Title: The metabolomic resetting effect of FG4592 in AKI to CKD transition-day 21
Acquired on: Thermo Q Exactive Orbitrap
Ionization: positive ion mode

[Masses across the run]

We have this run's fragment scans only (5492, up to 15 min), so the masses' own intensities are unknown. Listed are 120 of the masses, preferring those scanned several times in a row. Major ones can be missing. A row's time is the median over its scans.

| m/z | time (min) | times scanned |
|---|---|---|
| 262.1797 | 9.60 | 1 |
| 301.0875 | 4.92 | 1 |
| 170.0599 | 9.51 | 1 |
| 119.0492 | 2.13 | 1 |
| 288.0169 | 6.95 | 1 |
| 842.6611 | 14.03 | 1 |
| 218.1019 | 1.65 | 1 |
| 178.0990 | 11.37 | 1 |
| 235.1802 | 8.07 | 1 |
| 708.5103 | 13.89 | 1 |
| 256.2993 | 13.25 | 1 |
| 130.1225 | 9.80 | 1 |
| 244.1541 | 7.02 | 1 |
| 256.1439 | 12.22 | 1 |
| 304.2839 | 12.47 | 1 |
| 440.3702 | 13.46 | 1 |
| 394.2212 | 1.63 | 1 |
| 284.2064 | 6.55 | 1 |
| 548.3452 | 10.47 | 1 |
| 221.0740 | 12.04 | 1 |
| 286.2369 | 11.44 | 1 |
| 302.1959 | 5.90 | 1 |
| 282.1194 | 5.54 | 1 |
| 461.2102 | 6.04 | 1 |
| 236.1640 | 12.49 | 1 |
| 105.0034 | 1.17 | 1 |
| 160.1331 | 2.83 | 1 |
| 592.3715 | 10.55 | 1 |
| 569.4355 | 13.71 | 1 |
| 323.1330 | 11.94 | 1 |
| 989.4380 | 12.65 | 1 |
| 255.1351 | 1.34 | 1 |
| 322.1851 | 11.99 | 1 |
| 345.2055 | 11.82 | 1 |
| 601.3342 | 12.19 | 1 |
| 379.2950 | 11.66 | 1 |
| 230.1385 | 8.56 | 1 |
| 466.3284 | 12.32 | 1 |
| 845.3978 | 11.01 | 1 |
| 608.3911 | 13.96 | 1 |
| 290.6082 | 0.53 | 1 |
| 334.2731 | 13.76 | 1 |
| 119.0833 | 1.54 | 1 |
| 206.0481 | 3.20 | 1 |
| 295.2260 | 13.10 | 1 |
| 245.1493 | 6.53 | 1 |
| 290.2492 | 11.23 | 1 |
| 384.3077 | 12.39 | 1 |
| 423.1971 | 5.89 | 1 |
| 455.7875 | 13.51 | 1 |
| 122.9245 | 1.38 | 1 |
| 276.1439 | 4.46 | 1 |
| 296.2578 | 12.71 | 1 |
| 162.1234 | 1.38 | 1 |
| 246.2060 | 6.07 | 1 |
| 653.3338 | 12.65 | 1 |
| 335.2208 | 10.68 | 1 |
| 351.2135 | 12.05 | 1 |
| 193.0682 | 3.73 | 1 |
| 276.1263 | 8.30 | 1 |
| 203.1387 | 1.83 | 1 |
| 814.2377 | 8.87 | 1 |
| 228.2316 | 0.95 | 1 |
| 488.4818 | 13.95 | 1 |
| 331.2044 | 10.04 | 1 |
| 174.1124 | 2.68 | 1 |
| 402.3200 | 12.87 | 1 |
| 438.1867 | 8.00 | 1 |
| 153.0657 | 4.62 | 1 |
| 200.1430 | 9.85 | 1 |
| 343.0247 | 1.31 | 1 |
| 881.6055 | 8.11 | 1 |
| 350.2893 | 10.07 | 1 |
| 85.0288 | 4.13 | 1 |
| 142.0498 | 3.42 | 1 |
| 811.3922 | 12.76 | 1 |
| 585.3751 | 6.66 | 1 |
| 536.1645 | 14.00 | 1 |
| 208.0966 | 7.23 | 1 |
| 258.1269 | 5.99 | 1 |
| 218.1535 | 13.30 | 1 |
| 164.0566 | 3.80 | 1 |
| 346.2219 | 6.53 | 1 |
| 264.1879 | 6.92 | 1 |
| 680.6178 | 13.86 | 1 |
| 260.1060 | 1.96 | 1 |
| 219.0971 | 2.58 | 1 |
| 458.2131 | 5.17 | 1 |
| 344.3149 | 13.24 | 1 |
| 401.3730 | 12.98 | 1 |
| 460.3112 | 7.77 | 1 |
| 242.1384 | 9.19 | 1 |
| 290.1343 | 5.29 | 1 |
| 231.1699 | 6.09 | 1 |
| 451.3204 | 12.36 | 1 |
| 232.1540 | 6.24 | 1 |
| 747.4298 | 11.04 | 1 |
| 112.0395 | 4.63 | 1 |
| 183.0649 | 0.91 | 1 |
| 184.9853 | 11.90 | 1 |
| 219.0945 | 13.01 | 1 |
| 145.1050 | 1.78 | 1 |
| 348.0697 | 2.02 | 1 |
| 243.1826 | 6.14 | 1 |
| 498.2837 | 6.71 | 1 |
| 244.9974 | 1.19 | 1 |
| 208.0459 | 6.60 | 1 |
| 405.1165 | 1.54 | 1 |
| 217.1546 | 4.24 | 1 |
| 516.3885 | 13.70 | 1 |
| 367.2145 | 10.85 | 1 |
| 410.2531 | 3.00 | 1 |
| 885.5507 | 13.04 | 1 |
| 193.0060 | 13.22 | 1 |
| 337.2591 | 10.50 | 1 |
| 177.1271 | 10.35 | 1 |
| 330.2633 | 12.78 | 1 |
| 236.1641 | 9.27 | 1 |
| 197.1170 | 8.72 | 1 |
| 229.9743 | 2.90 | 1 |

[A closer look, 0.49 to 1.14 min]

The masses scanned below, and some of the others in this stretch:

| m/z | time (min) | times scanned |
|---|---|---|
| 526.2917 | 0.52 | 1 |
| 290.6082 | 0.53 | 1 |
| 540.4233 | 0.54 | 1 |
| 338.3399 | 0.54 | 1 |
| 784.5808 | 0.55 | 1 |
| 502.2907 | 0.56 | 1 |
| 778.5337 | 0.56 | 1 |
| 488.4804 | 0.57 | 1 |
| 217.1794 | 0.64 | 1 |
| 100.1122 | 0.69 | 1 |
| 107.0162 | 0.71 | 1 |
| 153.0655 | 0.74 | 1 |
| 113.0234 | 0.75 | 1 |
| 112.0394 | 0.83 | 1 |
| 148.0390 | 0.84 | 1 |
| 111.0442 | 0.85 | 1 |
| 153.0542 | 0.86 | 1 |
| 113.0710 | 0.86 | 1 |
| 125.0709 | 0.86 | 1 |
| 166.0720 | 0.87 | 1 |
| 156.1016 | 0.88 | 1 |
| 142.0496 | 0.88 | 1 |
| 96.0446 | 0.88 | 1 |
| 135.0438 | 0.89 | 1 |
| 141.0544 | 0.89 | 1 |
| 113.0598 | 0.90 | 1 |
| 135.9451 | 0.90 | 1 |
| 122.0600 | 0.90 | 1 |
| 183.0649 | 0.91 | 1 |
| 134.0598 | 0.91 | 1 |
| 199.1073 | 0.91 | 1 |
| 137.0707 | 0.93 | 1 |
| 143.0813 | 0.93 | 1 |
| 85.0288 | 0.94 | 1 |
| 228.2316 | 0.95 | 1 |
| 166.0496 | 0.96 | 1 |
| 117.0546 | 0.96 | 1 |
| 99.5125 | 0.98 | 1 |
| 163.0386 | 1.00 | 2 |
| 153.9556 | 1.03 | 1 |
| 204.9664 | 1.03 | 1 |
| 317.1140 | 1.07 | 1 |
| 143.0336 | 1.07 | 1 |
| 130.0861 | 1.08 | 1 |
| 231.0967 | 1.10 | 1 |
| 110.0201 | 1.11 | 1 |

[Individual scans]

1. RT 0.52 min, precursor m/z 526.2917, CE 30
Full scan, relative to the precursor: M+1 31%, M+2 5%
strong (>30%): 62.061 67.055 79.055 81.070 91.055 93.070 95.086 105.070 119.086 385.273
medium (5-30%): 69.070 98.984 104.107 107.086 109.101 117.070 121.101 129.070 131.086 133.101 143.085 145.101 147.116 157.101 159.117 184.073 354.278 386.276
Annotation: Composition C27H45NO7P+; not identified further. (p = 1.00). Class: Glycerophospholipids.
Annotated peaks:
  62.061 C2H8NO+
  67.055 C5H7+
  69.070 C5H9+
  79.055 C6H7+
  81.070 C6H9+
  91.055 C7H7+
  93.070 C7H9+
  95.086 C7H11+
  98.984 H4O4P+
  104.107 C5H14NO+
  105.070 C8H9+
  107.086 C8H11+
  109.101 C8H13+
  117.070 C9H9+
  119.086 C9H11+
  121.101 C9H13+
  129.070 C10H9+
  131.086 C10H11+
  133.101 C10H13+
  143.085 C11H11+
  145.101 C11H13+
  147.116 C11H15+
  157.101 C12H13+
  159.117 C12H15+
  184.073 C5H15NO4P+

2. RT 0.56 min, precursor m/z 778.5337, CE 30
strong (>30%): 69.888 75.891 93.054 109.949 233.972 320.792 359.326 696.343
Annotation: Composition C42H78NNaO8P+; not identified further. Another ion of the same compound would help confirm this. Some main peaks are unassigned, so the spectrum may be mixed.

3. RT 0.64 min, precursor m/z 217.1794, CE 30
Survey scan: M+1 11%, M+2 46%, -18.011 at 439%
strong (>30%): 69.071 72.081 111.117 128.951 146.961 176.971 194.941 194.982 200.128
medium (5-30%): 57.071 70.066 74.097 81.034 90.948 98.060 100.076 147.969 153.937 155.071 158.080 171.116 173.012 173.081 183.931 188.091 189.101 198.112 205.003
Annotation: Tentative composition C12H25O3+. This scan alone may not settle the call. Some main peaks are unassigned, so the spectrum may be mixed.

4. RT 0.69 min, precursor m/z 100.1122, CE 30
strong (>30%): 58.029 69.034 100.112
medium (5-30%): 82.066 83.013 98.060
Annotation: Tentative composition C6H14N+. The spectrum may be mixed.

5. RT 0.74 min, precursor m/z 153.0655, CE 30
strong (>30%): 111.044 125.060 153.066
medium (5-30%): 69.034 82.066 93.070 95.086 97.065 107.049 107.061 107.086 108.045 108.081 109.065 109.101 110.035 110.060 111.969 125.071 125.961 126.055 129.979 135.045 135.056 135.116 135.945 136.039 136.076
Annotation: Likely formula C7H8N2O2 ([M+H]+, ion C7H9N2O2+). The spectrum may be mixed.

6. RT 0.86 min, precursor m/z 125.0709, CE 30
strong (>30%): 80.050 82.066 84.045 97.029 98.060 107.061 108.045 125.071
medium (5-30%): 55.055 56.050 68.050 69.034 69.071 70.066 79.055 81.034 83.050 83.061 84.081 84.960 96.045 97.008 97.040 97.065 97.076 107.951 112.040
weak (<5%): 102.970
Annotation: Composition C6H9N2O+; not identified further. (p = 0.94).
Annotated peaks:
  55.055 C4H7+ loss of C2H2N2O
  56.050 C3H6N+ loss of C3H3NO
  68.050 C4H6N+ loss of C2H3NO
  69.034 C4H5O+ loss of C2H4N2
  69.071 C5H9+ loss of CN2O
  70.066 C4H8N+ loss of C2HNO
  80.050 C5H6N+ loss of CH3NO
  81.034 C5H5O+ loss of CH4N2
  82.066 C5H8N+ loss of HNCO
  83.050 C5H7O+ loss of CH2N2
  83.061 C4H7N2+ loss of C2H2O
  84.045 C4H6NO+ loss of C2H3N
  96.045 C5H6NO+ loss of CH3N
  97.040 C4H5N2O+ loss of C2H4
  97.076 C5H9N2+ loss of CO
  98.060 C5H8NO+ loss of HCN
  107.061 C6H7N2+ loss of H2O
  108.045 C6H6NO+ loss of NH3
  125.071 C6H9N2O+ (precursor)

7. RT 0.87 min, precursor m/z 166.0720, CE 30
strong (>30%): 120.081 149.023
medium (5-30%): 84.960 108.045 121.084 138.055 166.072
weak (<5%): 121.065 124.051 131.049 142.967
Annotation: Fragments with one fitting formula: 138.055 C7H8NO2+, 120.081 C8H10N+, 108.045 C6H6NO+. Commonly read as 120.081 (phenylalanine immonium), though other structures fit. The spectrum may be mixed.

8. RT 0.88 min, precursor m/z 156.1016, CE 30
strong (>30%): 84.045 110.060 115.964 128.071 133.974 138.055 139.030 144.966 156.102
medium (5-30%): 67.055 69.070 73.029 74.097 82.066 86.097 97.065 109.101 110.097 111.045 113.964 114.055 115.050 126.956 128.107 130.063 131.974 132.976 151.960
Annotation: Composition C8H14NO2+; not identified further. (p = 0.97).
Annotated peaks:
  67.055 C5H7+ loss of C3H7NO2
  69.070 C5H9+ loss of C3H5NO2
  73.029 C3H5O2+ loss of C5H9N
  74.097 C4H12N+ loss of C4H2O2
  82.066 C5H8N+ loss of C3H6O2
  84.045 C4H6NO+ loss of C4H8O
  86.097 C5H12N+ loss of C3H2O2
  97.065 C6H9O+ loss of C2H5NO
  110.060 C6H8NO+ loss of C2H6O
  110.097 C7H12N+ loss of CH2O2
  111.045 C6H7O2+ loss of C2H7N
  114.055 C5H8NO2+ loss of C3H6
  128.071 C6H10NO2+ loss of C2H4
  128.107 C7H14NO+ loss of CO
  156.102 C8H14NO2+ (precursor)

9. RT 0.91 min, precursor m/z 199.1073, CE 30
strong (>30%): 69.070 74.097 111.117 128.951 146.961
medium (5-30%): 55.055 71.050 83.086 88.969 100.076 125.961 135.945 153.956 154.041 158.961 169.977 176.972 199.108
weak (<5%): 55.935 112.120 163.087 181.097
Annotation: Composition C9H15N2O3+; not identified further. (p = 0.90).
Annotated peaks:
  55.055 C4H7+
  69.070 C5H9+
  71.050 C4H7O+
  74.097 C4H12N+
  83.086 C6H11+
  100.076 C5H10NO+ loss of C4H5NO2
  111.117 C8H15+ loss of CN2O3
  163.087 C9H11N2O+ loss of 2 H2O
  181.097 C9H13N2O2+ loss of H2O
  199.108 C9H15N2O3+ (precursor)

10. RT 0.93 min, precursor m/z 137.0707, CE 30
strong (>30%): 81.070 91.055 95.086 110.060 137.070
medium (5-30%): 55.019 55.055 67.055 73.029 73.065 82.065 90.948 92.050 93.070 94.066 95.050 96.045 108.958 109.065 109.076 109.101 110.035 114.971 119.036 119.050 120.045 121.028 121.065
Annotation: Composition C7H9N2O+; not identified further. (p = 0.99).
Annotated peaks:
  55.019 C3H3O+ loss of C4H6N2
  55.055 C4H7+ loss of C3H2N2O
  67.055 C5H7+ loss of C2H2N2O
  81.070 C6H9+ loss of CN2O
  82.065 C5H8N+ loss of C2HNO
  92.050 C6H6N+ loss of CH3NO
  94.066 C6H8N+ loss of HNCO
  95.050 C6H7O+ loss of CH2N2
  96.045 C5H6NO+ loss of C2H3N
  109.076 C6H9N2+ loss of CO
  110.060 C6H8NO+ loss of HCN
  120.045 C7H6NO+ loss of NH3
  137.070 C7H9N2O+ (precursor)

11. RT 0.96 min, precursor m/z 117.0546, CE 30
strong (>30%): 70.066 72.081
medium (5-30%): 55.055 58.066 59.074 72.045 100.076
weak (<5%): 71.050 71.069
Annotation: Fragments with one fitting formula: 72.045 C3H6NO+. The spectrum may be mixed.

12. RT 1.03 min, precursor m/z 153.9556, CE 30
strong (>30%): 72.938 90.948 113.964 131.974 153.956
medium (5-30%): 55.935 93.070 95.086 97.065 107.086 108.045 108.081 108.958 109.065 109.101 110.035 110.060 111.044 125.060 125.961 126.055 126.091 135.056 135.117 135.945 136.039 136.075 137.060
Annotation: Reads as iron adduct ion (FeC2H5NO2Na+). (p = 0.93) The spectrum may be mixed.

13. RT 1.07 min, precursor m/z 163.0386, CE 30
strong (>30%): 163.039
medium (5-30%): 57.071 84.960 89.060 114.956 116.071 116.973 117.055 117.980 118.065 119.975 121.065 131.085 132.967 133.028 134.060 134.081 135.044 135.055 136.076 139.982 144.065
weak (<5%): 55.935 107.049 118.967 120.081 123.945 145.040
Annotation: Neutral losses: CO to 135.044, CH2O to 133.028, C2H7N to 117.980. Fragments with one fitting formula: 116.071 C5H10NO2+, 107.049 C7H7O+, 89.060 C4H9O2+. Commonly read as 89.060 (polyethylene glycol unit), though other structures fit. The spectrum may be mixed.

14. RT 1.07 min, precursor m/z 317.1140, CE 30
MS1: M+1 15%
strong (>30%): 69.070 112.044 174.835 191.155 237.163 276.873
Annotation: Tentative composition C16H22KO4+. Another ion of the same compound would help confirm this. Some main peaks are unassigned, so the spectrum may be mixed.

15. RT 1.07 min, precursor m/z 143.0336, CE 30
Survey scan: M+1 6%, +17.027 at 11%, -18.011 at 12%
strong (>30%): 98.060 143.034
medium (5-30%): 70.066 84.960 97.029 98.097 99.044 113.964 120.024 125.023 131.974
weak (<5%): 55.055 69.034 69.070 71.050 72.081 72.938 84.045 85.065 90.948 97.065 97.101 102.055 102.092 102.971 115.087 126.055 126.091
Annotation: Neutral losses: H2O to 125.023, CO2 to 99.044, CH2O2 to 97.029. Fragments with one fitting formula: 125.023 C6H5O3+, 99.044 C5H7O2+, 97.029 C5H5O2+, 71.050 C4H7O+, 69.034 C4H5O+.

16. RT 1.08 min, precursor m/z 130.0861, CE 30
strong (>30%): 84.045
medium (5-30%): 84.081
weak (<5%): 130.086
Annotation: [M+H]+ of C6H11NO2; best candidate, uncertain: Pipecolic acid, O=C(O)C1CCCCN1. (p = 0.65) Class: Carboxylic acids and derivatives. The spectrum may be mixed.
Annotated peaks:
  84.045 C4H6NO+ loss of C2H6O
  84.081 C5H10N+ loss of CH2O2
  130.086 C6H12NO2+ (precursor)
Ranked candidates for C6H11NO2 [M+H]+:
  Pipecolic acid, O=C(O)C1CCCCN1: 0.65
  something else: 0.35

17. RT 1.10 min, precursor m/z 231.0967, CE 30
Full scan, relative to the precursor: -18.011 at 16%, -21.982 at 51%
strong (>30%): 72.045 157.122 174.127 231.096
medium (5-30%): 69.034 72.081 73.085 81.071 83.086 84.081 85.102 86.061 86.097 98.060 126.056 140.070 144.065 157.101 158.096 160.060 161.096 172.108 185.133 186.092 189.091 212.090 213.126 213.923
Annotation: Fragments with one fitting formula: 144.065 C6H10NO3+, 126.056 C6H8NO2+, 98.060 C5H8NO+, 86.097 C5H12N+, 86.061 C4H8NO+, 84.081 C5H10N+, 72.081 C4H10N+, 72.045 C3H6NO+, 69.034 C4H5O+. Commonly read as 86.097 (leucine or isoleucine immonium), though other structures fit.

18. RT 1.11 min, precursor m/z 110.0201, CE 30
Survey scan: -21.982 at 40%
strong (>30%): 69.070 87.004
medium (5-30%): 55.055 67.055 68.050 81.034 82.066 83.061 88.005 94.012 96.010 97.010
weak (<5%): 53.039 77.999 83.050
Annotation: Unknown.

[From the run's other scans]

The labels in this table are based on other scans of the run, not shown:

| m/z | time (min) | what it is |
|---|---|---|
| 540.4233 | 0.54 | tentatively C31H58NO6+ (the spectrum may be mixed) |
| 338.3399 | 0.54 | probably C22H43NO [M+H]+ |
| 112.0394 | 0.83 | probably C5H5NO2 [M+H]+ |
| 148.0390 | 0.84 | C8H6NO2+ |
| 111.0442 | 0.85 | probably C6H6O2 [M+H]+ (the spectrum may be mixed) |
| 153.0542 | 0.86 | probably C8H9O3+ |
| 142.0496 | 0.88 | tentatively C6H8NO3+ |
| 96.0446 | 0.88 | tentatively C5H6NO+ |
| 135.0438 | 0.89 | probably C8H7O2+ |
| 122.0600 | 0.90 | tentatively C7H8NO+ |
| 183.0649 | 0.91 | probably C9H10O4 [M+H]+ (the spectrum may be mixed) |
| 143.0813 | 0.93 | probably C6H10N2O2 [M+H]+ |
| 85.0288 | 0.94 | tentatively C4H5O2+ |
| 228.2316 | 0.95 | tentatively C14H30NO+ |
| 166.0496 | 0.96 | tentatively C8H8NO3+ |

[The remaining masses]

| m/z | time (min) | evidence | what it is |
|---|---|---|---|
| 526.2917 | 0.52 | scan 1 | C27H45NO7P+ |
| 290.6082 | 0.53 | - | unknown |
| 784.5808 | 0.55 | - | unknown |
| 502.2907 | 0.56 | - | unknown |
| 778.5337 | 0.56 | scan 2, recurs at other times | probably C42H78NNaO8P+ (the spectrum may be mixed) (perhaps background, or a peak's tail) |
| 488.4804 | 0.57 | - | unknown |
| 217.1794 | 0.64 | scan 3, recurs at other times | tentatively C12H25O3+ (the spectrum may be mixed) (perhaps background, or a peak's tail) |
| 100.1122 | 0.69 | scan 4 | tentatively C6H14N+ (the spectrum may be mixed) |
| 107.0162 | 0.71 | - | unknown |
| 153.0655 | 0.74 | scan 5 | probably C7H8N2O2 [M+H]+ (the spectrum may be mixed) |
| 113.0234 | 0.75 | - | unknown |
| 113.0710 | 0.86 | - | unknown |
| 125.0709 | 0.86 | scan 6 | C6H9N2O+ |
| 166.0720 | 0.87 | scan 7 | unknown |
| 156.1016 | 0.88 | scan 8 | C8H14NO2+ |
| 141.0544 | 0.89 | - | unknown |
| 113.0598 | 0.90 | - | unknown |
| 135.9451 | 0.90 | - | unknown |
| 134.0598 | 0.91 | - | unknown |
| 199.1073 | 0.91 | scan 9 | C9H15N2O3+ |
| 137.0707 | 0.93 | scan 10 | C7H9N2O+ |
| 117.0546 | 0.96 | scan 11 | unknown |
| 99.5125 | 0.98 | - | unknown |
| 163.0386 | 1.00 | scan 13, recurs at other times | unknown (perhaps background, or a peak's tail) |
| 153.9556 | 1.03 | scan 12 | probably an iron adduct ion |
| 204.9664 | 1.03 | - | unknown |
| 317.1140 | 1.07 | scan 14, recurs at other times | tentatively C16H22KO4+ (the spectrum may be mixed) (perhaps background, or a peak's tail) |
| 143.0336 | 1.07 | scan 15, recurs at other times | unknown (perhaps background, or a peak's tail) |
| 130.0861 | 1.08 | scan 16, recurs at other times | tentatively Pipecolic acid, C6H11NO2 [M+H]+ (the spectrum may be mixed) (perhaps background, or a peak's tail) |
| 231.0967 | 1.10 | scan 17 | unknown |
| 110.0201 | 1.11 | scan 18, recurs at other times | unknown (perhaps background, or a peak's tail) |